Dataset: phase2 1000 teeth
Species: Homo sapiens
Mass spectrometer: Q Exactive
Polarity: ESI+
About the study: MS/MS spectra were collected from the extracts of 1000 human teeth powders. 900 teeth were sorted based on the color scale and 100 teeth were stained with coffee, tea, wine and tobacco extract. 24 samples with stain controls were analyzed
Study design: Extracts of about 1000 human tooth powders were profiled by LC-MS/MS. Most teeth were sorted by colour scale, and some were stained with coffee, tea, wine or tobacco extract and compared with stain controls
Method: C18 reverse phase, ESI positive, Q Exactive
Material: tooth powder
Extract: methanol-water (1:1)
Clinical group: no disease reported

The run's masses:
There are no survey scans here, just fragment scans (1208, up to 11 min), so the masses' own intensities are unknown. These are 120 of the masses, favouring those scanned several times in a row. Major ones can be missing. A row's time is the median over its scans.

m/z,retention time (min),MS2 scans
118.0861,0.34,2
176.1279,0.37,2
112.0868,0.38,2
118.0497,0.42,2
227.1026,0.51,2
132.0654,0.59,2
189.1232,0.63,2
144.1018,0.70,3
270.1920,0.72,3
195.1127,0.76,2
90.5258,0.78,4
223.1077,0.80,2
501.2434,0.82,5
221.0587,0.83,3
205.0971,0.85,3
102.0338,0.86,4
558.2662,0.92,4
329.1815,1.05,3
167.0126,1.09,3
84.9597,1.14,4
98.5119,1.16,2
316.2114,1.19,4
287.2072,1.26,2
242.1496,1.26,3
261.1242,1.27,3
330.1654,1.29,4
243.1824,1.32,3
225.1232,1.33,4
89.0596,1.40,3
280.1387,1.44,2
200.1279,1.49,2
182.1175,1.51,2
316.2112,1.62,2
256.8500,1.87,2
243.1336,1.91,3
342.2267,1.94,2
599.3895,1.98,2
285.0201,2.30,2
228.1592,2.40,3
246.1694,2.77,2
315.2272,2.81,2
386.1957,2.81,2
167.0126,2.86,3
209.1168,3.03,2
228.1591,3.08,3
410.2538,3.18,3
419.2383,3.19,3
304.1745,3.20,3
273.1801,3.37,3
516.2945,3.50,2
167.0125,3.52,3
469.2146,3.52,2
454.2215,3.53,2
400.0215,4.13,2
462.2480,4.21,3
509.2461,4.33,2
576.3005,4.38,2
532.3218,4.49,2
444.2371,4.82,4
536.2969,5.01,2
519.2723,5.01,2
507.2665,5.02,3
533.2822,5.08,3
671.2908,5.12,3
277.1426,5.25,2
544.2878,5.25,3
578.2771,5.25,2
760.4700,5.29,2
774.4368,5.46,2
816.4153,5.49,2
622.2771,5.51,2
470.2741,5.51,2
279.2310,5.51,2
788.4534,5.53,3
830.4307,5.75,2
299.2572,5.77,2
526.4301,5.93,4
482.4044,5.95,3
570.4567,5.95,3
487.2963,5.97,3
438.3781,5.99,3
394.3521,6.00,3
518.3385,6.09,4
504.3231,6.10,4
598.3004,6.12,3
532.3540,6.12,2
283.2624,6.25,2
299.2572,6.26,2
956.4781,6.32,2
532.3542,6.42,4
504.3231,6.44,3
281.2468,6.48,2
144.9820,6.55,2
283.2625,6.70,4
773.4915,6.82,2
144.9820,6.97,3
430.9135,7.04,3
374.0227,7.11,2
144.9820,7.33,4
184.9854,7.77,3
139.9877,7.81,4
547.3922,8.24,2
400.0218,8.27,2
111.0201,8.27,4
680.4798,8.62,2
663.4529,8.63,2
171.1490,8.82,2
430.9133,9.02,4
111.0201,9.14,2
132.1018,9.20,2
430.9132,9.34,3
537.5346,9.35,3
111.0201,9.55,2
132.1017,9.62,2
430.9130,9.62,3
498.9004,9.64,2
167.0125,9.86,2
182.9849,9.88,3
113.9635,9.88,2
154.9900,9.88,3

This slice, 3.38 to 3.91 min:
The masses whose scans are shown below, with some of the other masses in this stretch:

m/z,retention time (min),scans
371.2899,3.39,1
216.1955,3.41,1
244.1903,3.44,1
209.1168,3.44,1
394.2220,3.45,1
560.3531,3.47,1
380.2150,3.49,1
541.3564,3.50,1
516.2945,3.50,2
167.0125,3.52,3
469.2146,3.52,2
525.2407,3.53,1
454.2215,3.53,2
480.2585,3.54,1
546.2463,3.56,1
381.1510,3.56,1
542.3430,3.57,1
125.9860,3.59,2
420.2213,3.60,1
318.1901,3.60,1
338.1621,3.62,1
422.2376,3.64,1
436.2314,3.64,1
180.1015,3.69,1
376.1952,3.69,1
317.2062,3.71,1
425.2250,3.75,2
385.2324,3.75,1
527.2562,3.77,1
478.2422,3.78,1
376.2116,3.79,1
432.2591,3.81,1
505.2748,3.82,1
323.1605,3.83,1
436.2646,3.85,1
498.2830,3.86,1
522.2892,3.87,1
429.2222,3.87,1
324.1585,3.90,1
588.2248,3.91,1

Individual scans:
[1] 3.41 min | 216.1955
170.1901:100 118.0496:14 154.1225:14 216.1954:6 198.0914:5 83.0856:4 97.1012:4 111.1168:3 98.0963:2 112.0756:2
Ion C12H26NO2+, likely [M+H]+ of C12H25NO2; structure open. Estimated probability 0.97. Likely class: Carboxylic acids and derivatives.
Chance of each structure for C12H25NO2 [M+H]+: 2-aminododecanoic acid, CCCCCCCCCCC(N)C(=O)O: 0.41 | CC(C)CCCCCCCC(N)C(=O)O (in silico): 0.06 | none of these: 0.53

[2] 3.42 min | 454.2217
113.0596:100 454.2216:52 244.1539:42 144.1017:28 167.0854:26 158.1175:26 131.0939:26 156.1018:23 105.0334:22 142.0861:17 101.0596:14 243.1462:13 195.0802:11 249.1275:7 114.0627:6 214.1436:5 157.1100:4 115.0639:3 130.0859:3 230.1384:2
Tentative composition C26H32NO6+. Estimated probability 0.78.

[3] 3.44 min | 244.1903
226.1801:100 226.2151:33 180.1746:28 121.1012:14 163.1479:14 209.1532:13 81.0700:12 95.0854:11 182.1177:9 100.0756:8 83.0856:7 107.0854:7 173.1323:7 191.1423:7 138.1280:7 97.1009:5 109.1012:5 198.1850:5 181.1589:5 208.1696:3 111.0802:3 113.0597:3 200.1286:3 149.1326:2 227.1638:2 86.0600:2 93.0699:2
Ion C13H26NO3+, likely [M+H]+ of C13H25NO3; structure open. Estimated probability 0.91.
Chance of each structure for C13H25NO3 [M+H]+: 13-amino-13-oxotridecanoic acid, NC(=O)CCCCCCCCCCCC(=O)O (in silico): 0.08 | N-Undecanoylglycine, CCCCCCCCCCC(=O)NCC(=O)O: 0.05 | NCCCC(=O)CCCCCCCCC(=O)O (in silico): 0.04 | none of these: 0.83

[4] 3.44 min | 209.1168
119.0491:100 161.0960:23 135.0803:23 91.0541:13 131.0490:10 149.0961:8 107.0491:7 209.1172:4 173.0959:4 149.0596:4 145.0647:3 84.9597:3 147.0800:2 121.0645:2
The ion is C12H17O3+. Estimated probability 1.00.

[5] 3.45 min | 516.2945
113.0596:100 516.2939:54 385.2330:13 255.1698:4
Tentative composition C29H42NO7+. Estimated probability 0.65.

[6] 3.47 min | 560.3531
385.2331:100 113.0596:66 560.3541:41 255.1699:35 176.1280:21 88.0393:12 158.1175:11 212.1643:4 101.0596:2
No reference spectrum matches. Ranked ion formulas (unconfirmed): C27H50N3O9+, score 0.13. Fragments with one fitting formula: 158.1175 C8H16NO2+, 113.0596 C6H9O2+, 88.0393 C3H6NO2+.

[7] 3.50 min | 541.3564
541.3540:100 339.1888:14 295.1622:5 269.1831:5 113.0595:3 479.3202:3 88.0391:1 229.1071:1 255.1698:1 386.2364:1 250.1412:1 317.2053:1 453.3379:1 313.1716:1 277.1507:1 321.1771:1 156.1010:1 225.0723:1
Ion C25H50N4NaO7+, likely [M+Na]+ of C25H50N4O7; structure open. Estimated probability 0.83. Likely class: Carboxylic acids and derivatives. Another ion of the same compound would help confirm this.

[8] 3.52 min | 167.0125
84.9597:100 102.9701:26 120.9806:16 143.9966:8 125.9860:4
Likely inorganic or metal-containing ion. Estimated probability 0.80.

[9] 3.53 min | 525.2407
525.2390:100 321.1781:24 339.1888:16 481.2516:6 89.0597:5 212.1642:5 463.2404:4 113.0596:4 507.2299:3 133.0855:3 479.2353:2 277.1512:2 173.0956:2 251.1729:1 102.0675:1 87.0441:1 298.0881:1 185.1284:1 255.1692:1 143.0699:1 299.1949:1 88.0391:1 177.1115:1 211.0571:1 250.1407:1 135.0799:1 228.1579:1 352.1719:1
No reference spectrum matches. Ranked ion formulas (unconfirmed): C23H38N2NaO10+, score 0.42. Mass differences fit H2O to 507.2299, CO2 to 481.2516. Fragments with one fitting formula: 113.0596 C6H9O2+, 89.0597 C4H9O2+, 87.0441 C4H7O2+.

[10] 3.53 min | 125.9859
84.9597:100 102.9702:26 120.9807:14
Reads as calcium adduct ion (CaC3H4NO2+). Estimated probability 0.65.

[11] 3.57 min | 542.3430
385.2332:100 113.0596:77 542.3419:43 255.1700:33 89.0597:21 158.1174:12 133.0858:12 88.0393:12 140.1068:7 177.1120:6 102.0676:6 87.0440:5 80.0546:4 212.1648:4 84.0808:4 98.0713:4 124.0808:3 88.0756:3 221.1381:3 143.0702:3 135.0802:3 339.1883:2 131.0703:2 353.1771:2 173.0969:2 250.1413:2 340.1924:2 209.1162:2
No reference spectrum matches. Ranked ion formulas (unconfirmed): C27H48N3O8+, score 0.28. Fragments with one fitting formula: 158.1174 C8H16NO2+, 133.0858 C6H13O3+, 113.0596 C6H9O2+, 89.0597 C4H9O2+, 88.0393 C3H6NO2+.

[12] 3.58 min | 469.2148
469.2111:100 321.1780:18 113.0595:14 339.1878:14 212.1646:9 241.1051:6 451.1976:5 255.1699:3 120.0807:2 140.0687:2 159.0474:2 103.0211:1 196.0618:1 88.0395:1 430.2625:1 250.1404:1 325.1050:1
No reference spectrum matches. No confident formula. Fragments with one fitting formula: 120.0807 C8H10N+, 88.0395 C3H6NO2+.

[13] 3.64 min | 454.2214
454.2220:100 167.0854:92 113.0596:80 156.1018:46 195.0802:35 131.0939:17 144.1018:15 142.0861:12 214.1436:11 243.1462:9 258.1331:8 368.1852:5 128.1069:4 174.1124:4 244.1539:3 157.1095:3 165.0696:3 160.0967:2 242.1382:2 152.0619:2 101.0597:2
Tentative composition C26H32NO6+. Estimated probability 0.78.

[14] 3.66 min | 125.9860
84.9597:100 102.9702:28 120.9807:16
Reads as calcium adduct ion (CaC3H4NO2+). Estimated probability 0.65.

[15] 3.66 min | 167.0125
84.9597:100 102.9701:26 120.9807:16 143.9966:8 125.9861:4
Likely inorganic or metal-containing ion. Estimated probability 0.80.

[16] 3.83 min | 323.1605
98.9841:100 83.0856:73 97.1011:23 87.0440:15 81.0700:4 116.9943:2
Ion C14H28O6P+, likely [M+H]+ of C14H27O6P; structure open. Estimated probability 0.97. Likely class: Organic phosphoric acids and derivatives.
Chance of each structure for C14H27O6P [M+H]+: 10-Methacryloyloxydecyl dihydrogen phosphate, C=C(C)C(=O)OCCCCCCCCCCOP(=O)(O)O: 0.46 | 10-phosphonooxydecyl but-2-enoate, CC=CC(=O)OCCCCCCCCCCOP(=O)(O)O: 0.10 | 2-phosphonooxydecyl 2-methylprop-2-enoate, C=C(C)C(=O)OCC(CCCCCCCC)OP(=O)(O)O: 0.03 | none of these: 0.41

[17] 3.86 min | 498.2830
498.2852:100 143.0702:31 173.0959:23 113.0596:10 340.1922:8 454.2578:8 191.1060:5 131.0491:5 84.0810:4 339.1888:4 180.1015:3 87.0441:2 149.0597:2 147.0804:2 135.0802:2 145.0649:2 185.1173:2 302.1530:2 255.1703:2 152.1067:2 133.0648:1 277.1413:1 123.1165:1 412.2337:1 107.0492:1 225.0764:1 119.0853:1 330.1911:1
Tentative composition C29H40NO6+. Estimated probability 0.80.
Chance of each structure for C29H36O6 [M+NH4]+: C=C(C)C(=O)OCC(O)COc1ccc(C(C)(C)c2ccc(OCC3CCCC4OC34)cc2)cc1: 0.15 | none of these: 0.85

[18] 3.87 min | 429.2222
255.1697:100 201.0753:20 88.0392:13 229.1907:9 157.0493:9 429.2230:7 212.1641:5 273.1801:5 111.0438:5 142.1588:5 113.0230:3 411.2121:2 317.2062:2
Ion C20H33N2O8+, likely [M+H]+ of C20H32N2O8; structure open. Estimated probability 0.72.

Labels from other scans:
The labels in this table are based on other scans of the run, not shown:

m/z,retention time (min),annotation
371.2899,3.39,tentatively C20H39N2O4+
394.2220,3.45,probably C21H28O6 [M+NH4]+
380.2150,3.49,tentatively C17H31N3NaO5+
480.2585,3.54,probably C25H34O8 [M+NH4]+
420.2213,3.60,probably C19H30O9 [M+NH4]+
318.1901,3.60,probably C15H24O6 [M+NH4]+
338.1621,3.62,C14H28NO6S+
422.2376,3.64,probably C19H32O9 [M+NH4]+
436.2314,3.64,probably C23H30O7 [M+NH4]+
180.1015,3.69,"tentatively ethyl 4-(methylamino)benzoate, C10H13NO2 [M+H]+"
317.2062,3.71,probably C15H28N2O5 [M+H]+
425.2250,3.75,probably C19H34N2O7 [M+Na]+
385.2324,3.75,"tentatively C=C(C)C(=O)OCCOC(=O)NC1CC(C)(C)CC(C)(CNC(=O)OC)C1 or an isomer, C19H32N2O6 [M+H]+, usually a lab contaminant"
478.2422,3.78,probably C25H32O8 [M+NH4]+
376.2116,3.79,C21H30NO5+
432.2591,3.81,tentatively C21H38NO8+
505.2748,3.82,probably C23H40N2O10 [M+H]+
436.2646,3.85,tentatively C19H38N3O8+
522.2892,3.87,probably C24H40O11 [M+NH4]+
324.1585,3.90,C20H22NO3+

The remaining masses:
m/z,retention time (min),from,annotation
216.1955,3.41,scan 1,probably C12H25NO2 [M+H]+
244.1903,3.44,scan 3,probably C13H25NO3 [M+H]+
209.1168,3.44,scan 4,C12H17O3+
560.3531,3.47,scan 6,unknown
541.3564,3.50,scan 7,probably C25H50N4O7 [M+Na]+
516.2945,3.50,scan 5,tentatively C29H42NO7+
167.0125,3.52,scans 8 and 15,probably an inorganic or metal-containing ion
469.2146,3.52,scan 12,unknown
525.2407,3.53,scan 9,unknown
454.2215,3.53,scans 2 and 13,tentatively C26H32NO6+
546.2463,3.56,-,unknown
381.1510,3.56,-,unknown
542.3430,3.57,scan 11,unknown
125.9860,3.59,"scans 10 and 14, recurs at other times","probably a calcium adduct ion (perhaps background, or a peak's tail)"
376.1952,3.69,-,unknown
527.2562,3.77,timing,probably [M+Na]+ of the molecule that gives 505.2748 (C23H40N2O10)
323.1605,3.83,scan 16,probably C14H27O6P [M+H]+
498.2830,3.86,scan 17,tentatively C29H40NO6+
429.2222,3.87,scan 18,probably C20H32N2O8 [M+H]+
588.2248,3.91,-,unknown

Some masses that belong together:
- At 3.82 min, 2 masses probably come from one molecule, C23H40N2O10: 505.2748 [M+H]+ and 527.2562 [M+Na]+.